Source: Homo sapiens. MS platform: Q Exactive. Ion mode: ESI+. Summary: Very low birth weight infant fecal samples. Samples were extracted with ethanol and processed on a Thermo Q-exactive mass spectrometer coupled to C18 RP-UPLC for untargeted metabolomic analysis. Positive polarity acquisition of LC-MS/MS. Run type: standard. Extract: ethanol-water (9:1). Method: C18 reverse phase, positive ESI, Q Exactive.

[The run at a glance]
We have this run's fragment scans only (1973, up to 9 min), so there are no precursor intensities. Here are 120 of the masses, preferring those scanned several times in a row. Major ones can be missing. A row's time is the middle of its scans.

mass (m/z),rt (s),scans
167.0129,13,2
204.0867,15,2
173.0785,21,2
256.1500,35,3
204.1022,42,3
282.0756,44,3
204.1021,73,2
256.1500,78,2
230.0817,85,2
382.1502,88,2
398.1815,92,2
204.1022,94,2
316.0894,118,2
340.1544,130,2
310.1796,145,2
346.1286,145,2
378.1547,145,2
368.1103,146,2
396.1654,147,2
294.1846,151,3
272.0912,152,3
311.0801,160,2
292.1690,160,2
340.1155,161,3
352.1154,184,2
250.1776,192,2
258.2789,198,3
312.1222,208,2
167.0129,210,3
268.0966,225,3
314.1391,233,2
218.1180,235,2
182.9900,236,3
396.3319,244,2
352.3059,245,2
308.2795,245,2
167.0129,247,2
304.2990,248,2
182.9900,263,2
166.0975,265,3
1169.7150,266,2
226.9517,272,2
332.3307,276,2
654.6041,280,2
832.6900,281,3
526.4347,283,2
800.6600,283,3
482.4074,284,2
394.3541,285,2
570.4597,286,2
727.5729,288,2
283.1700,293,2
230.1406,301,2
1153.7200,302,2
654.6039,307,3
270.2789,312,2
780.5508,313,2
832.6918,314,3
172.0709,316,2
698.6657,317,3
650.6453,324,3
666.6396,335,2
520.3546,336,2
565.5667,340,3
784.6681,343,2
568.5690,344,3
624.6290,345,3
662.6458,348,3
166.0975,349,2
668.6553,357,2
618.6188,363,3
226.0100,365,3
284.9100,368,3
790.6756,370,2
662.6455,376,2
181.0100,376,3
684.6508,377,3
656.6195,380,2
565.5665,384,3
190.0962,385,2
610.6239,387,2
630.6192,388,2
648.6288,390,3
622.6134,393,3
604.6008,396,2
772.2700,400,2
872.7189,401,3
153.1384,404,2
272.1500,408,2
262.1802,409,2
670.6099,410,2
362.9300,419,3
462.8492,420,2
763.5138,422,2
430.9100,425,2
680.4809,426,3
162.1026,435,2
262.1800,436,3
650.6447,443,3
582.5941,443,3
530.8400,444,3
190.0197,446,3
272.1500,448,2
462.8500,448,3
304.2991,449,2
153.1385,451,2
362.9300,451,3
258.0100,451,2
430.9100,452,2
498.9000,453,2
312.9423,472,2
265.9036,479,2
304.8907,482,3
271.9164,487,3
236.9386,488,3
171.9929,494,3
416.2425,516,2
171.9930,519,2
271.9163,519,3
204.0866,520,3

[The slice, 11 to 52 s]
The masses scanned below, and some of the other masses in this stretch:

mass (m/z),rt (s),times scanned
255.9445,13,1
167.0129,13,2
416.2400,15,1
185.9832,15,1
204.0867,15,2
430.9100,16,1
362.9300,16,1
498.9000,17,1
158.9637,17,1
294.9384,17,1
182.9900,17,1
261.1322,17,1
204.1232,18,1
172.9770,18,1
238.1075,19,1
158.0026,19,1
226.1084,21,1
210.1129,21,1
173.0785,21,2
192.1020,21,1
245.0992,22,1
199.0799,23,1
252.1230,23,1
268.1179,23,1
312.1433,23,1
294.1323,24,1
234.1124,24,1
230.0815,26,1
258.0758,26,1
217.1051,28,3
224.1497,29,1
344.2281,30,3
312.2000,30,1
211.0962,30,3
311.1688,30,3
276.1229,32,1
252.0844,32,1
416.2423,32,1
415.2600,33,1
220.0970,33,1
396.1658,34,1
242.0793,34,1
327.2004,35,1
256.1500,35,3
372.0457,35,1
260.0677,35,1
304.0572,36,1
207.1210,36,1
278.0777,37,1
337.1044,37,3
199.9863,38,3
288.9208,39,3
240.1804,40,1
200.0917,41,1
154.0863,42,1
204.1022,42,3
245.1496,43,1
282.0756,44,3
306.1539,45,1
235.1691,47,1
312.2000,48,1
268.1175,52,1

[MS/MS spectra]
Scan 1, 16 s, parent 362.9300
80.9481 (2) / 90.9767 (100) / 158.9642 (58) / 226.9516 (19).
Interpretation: Likely salt cluster ion.

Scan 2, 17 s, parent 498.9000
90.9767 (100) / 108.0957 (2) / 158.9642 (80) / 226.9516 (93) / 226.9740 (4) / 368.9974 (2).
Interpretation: Likely salt cluster ion.

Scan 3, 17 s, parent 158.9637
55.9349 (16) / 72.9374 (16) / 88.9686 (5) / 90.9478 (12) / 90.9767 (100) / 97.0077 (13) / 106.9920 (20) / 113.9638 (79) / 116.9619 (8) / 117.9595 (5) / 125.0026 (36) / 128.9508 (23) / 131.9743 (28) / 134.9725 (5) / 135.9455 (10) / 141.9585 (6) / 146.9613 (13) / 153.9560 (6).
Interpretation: Likely salt cluster ion.

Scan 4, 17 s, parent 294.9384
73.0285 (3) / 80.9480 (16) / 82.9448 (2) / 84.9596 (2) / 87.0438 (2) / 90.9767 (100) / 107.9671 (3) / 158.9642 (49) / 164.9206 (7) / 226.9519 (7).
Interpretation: Likely salt cluster ion.

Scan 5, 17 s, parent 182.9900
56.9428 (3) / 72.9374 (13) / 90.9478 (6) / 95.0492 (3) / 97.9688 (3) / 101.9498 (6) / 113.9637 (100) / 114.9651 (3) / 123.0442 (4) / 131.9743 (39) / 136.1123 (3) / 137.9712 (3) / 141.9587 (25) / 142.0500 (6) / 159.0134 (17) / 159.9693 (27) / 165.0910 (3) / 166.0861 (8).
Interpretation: Likely inorganic or metal-containing ion.

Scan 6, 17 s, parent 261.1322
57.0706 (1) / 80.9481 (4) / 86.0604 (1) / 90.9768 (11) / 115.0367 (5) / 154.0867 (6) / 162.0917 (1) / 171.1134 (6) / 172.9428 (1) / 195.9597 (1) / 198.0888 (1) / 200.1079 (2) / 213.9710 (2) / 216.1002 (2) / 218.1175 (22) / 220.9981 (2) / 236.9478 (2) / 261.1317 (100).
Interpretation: Tentative composition C10H22NaO6+. This ion alone may not settle the call.

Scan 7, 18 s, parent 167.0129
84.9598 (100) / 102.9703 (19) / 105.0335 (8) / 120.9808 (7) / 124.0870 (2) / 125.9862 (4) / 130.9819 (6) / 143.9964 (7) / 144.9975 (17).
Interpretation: Likely inorganic or metal-containing ion.

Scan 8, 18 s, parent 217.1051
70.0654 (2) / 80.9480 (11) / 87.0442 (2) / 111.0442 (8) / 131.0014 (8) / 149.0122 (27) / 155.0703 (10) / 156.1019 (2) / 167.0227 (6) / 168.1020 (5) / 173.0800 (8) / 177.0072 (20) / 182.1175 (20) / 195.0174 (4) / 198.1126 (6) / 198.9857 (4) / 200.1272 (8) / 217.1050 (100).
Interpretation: Tentative composition C9H14N4NaO+. This scan alone may not settle the call.

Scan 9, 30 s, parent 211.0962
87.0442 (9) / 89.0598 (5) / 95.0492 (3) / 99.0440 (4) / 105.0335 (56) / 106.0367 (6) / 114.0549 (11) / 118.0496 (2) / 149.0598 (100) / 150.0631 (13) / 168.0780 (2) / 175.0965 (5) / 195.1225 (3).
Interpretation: [M+H]+ of C11H14O4; a weak lead is 2-(2-Hydroxyethoxy)ethyl benzoate, O=C(OCCOCCO)c1ccccc1 or something close to it.
Fragment ions: 87.0442: C4H7O2+ | 89.0598: C4H9O2+ | 105.0335: C7H5O+ | 149.0598: C9H9O2+
Candidates for C11H14O4 [M+H]+, with the chance of each: 43% 2-(2-Hydroxyethoxy)ethyl benzoate, O=C(OCCOCCO)c1ccccc1 | 57% not listed

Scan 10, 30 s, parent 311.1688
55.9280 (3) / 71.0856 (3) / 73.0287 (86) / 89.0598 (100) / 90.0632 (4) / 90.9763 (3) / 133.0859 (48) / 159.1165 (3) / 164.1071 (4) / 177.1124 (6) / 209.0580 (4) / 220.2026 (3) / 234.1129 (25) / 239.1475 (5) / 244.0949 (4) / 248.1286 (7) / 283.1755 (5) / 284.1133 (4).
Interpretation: [M+H]+ of C13H26O8; a weak lead is O=COCCOCCOCCOCCOCCOCCO or something close to it.
Fragment ions: 73.0287: C3H5O2+ | 89.0598: C4H9O2+ | 133.0859: C6H13O3+ | 177.1124: C8H17O4+ | 239.1475: C10H23O6+ | 283.1755: C12H27O7+
Candidates for C13H26O8 [M+H]+, with the chance of each: 41% O=COCCOCCOCCOCCOCCOCCO | 3% O=C(O)CCOCCOCCOCCOCCOCCO | 56% not listed

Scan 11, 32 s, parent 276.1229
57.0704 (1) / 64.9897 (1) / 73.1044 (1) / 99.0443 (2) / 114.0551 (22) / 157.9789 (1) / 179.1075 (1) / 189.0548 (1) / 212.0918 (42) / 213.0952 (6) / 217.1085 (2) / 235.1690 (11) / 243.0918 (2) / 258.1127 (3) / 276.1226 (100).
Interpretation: Tentative composition C15H18NO4+. This scan alone may not settle the call.
Fragment ions: 99.0443: C5H7O2+ | 114.0551: C5H8NO2+ | 212.0918: C10H14NO4+ | 258.1127: C15H16NO3+ | 276.1226: C15H18NO4+ precursor

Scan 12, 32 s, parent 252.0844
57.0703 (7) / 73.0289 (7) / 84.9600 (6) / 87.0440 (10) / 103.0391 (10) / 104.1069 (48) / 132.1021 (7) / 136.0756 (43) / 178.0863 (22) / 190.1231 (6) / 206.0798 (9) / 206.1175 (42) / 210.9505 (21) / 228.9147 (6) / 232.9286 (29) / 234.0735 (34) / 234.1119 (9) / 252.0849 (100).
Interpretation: Tentative composition C10H15NNaO5+. This ion alone may not settle the call.

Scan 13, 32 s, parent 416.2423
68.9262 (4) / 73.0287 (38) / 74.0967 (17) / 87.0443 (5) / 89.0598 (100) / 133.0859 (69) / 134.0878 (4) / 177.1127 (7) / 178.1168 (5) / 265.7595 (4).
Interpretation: Tentative composition C24H34NO5+. The call may need more than this one scan.
Fragment ions: 73.0287: C3H5O2+ | 74.0967: C4H12N+ | 87.0443: C4H7O2+

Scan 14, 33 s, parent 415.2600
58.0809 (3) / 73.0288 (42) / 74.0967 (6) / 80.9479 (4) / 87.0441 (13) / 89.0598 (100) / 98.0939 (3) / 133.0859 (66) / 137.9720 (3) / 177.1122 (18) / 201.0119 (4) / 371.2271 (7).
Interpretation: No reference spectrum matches. Ranked ion formulas (unconfirmed): C22H40O5P+ 0.50. If right, neutral C22H39O5P, [M+H]+. Under C22H40O5P+: assigned ions: 87.0441 C4H7O2+, 73.0288 C3H5O2+.

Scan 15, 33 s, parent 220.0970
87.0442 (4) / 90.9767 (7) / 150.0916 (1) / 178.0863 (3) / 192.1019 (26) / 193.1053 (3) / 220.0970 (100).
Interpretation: Tentative composition C12H14NO3+.
Fragment ions: 87.0442: C4H7O2+ | 178.0863: C10H12NO2+ | 192.1019: C11H14NO2+ | 220.0970: C12H14NO3+ precursor

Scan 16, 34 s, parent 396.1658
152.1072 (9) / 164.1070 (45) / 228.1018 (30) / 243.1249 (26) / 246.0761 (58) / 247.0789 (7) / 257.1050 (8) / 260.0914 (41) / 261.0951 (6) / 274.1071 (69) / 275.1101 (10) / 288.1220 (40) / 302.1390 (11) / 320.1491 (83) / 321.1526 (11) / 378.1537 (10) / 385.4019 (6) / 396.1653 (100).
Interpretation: Tentative composition C19H26NO8+.
Fragment ions: 152.1072: C9H14NO+ | 164.1070: C10H14NO+ | 228.1018: C14H14NO2+ | 243.1249: C15H17NO2+• | 246.0761: C13H12NO4+ | 260.0914: C14H14NO4+ | 274.1071: C15H16NO4+ | 288.1220: C16H18NO4+ | 302.1390: C17H20NO4+ | 320.1491: C17H22NO5+ | 378.1537: C19H24NO7+ | 396.1653: C19H26NO8+ precursor

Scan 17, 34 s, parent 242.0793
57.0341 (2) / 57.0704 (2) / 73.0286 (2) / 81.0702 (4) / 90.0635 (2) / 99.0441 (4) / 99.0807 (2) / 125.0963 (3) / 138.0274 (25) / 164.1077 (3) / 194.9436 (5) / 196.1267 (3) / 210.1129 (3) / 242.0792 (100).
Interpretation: Tentative composition C12H13NNaO3+. This scan alone may not settle the call.

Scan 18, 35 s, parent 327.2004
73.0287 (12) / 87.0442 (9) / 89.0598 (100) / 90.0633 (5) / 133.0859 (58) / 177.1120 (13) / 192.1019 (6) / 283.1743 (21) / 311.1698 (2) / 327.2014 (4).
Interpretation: Tentatively heptaethylene glycol, OCCOCCOCCOCCOCCOCCOCCO (C14H30O8, [M+H]+). Likely class: Organooxygen compounds.
Fragment ions: 73.0287: C3H5O2+ | 87.0442: C4H7O2+ | 89.0598: C4H9O2+ | 133.0859: C6H13O3+ | 177.1120: C8H17O4+ | 283.1743: C12H27O7+ | 327.2014: C14H31O8+ precursor
Candidates for C14H30O8 [M+H]+, with the chance of each: 59% heptaethylene glycol, OCCOCCOCCOCCOCCOCCOCCO | 41% not listed

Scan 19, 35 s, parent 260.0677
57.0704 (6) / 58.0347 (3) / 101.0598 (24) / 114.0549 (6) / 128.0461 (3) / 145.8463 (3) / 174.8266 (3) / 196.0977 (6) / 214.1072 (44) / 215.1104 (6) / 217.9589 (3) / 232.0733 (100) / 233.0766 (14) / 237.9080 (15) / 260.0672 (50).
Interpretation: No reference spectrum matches. No confident formula. Precursor loses CO to 232.0733. Low-mass fragments fit 114.0549 C5H8NO2+, 57.0704 C4H9+.

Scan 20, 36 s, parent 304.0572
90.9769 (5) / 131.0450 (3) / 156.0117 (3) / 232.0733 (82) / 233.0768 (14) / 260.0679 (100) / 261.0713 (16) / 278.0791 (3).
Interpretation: Tentative composition C16H11NNaO4+.
Fragment ions: 232.0733: C14H11NNaO+ | 260.0679: C15H11NNaO2+
Candidates for C16H11NO4 [M+Na]+, with the chance of each: 6% O=C(O)C(=O)N1c2ccccc2CC(=O)c2ccccc21 (in silico) | 4% O=C(O)C(=O)N1c2ccccc2C2OC2c2ccccc21 (in silico) | 90% not listed

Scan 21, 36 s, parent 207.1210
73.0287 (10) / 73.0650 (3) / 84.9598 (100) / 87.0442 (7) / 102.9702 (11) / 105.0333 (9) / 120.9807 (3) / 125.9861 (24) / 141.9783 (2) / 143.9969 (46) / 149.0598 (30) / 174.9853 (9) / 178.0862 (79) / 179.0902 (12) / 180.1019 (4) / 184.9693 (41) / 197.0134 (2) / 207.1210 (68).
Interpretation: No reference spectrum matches. No confident formula. Low-mass fragments fit 87.0442 C4H7O2+.

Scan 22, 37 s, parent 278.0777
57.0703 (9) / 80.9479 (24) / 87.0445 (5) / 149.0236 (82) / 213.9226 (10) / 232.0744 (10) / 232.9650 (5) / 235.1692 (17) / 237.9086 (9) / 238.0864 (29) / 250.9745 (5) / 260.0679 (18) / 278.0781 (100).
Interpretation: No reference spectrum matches. No confident formula. Precursor loses H2O to 260.0679. Low-mass fragments fit 87.0445 C4H7O2+, 57.0703 C4H9+.

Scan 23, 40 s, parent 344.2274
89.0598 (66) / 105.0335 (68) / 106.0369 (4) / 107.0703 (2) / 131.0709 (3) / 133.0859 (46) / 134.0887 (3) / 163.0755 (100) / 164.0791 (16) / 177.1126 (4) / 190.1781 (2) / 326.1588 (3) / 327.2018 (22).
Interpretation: [M+NH4]+ of C14H30O8, probably heptaethylene glycol, OCCOCCOCCOCCOCCOCCOCCO.
Fragment ions: 89.0598: C4H9O2+ (piece *CCOCCO) | 105.0335: C7H5O+ | 133.0859: C6H13O3+ (piece *CCOCCOCCO) | 163.0755: C10H11O2+ | 177.1126: C8H17O4+ (piece *CCOCCOCCOCCO) | 327.2018: C14H31O8+
Candidates for C14H30O8 [M+NH4]+, with the chance of each: 89% heptaethylene glycol, OCCOCCOCCOCCOCCOCCOCCO | 11% not listed

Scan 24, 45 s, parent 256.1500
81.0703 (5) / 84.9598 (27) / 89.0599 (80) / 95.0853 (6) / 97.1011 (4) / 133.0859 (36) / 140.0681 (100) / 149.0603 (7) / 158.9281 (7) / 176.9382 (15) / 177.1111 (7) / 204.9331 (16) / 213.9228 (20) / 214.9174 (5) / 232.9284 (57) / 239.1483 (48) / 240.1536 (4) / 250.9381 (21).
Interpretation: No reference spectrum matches. No confident formula. Low-mass fragments fit 89.0599 C4H9O2+, 81.0703 C6H9+. Possible markers: 89.0599 (polyethylene glycol unit).

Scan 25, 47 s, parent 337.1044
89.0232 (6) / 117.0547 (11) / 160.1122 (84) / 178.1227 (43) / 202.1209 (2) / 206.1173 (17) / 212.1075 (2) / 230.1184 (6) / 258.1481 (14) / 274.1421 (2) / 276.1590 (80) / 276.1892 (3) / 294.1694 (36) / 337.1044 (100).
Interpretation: Tentative composition C18H18NaO5+. This scan alone may not settle the call. Much of the strong signal is not assigned to this ion.

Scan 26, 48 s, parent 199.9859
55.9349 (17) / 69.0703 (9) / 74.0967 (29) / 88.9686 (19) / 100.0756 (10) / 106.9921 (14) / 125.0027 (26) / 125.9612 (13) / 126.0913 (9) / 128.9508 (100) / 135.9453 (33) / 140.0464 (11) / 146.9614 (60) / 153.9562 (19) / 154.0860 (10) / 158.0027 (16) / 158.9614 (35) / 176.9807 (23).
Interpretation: Likely inorganic or metal-containing ion.

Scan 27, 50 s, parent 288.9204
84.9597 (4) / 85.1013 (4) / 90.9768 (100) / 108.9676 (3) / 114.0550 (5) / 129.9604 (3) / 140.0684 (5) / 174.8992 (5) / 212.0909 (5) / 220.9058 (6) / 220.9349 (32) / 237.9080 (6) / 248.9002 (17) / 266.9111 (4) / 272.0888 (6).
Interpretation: Likely inorganic or metal-containing ion.

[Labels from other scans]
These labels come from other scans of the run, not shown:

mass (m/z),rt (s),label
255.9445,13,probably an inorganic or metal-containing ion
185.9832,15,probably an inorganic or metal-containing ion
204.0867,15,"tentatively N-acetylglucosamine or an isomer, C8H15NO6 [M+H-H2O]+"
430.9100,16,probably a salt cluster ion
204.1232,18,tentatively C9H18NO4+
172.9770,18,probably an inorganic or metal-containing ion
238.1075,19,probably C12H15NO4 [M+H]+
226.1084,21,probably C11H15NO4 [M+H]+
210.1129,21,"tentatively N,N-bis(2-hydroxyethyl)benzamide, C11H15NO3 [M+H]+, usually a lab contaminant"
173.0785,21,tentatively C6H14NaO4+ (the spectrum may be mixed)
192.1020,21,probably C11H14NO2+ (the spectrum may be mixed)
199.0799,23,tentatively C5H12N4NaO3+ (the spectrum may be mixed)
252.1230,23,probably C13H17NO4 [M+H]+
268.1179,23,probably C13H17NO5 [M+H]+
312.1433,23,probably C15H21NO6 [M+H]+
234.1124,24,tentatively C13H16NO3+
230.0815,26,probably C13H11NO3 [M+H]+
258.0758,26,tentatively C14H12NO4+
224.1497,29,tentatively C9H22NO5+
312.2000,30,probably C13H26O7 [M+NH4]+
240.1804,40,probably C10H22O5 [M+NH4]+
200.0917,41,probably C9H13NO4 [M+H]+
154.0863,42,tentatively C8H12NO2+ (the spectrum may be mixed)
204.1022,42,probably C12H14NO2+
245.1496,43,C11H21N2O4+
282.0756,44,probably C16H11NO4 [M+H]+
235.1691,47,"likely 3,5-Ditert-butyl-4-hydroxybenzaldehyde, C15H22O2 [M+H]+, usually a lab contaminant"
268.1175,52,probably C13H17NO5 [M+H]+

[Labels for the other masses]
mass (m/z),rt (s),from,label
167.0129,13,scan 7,probably an inorganic or metal-containing ion
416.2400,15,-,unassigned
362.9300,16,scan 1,probably a salt cluster ion
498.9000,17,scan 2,probably a salt cluster ion
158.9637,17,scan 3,probably a salt cluster ion
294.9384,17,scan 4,probably a salt cluster ion
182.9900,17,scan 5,probably an inorganic or metal-containing ion
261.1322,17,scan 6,tentatively C10H22NaO6+
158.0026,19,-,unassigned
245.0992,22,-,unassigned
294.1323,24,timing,probably [M+H-H2O]+ of the molecule that gives 312.1433 (C15H21NO6)
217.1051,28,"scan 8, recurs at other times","tentatively C9H14N4NaO+ (perhaps background, or a peak's tail)"
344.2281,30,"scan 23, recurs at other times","likely heptaethylene glycol, C14H30O8 [M+NH4]+, usually a lab contaminant (perhaps background, or a peak's tail)"
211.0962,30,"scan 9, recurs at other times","tentatively 2-(2-Hydroxyethoxy)ethyl benzoate or an isomer, C11H14O4 [M+H]+, usually a lab contaminant (perhaps background, or a peak's tail)"
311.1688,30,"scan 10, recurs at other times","tentatively O=COCCOCCOCCOCCOCCOCCO or an isomer, C13H26O8 [M+H]+, usually a lab contaminant (perhaps background, or a peak's tail)"
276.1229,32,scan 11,tentatively C15H18NO4+
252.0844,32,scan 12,tentatively C10H15NNaO5+
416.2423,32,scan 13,tentatively C24H34NO5+
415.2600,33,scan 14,unassigned
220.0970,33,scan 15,tentatively C12H14NO3+
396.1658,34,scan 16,tentatively C19H26NO8+
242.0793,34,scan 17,tentatively C12H13NNaO3+
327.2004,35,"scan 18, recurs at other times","tentatively heptaethylene glycol, C14H30O8 [M+H]+, usually a lab contaminant (perhaps background, or a peak's tail)"
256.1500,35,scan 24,unassigned
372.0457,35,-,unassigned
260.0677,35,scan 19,unassigned
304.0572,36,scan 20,tentatively C16H11NNaO4+
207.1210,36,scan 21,unassigned
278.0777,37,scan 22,unassigned
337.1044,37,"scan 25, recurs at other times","tentatively C18H18NaO5+ (the spectrum may be mixed) (perhaps background, or a peak's tail)"
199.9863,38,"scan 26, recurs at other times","probably an inorganic or metal-containing ion (perhaps background, or a peak's tail)"
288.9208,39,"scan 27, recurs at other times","probably an inorganic or metal-containing ion (perhaps background, or a peak's tail)"
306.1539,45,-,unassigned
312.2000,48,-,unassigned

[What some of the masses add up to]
- At 23 s, 2 masses probably come from one molecule, C15H21NO6: 312.1433 [M+H]+ and 294.1323 [M+H-H2O]+.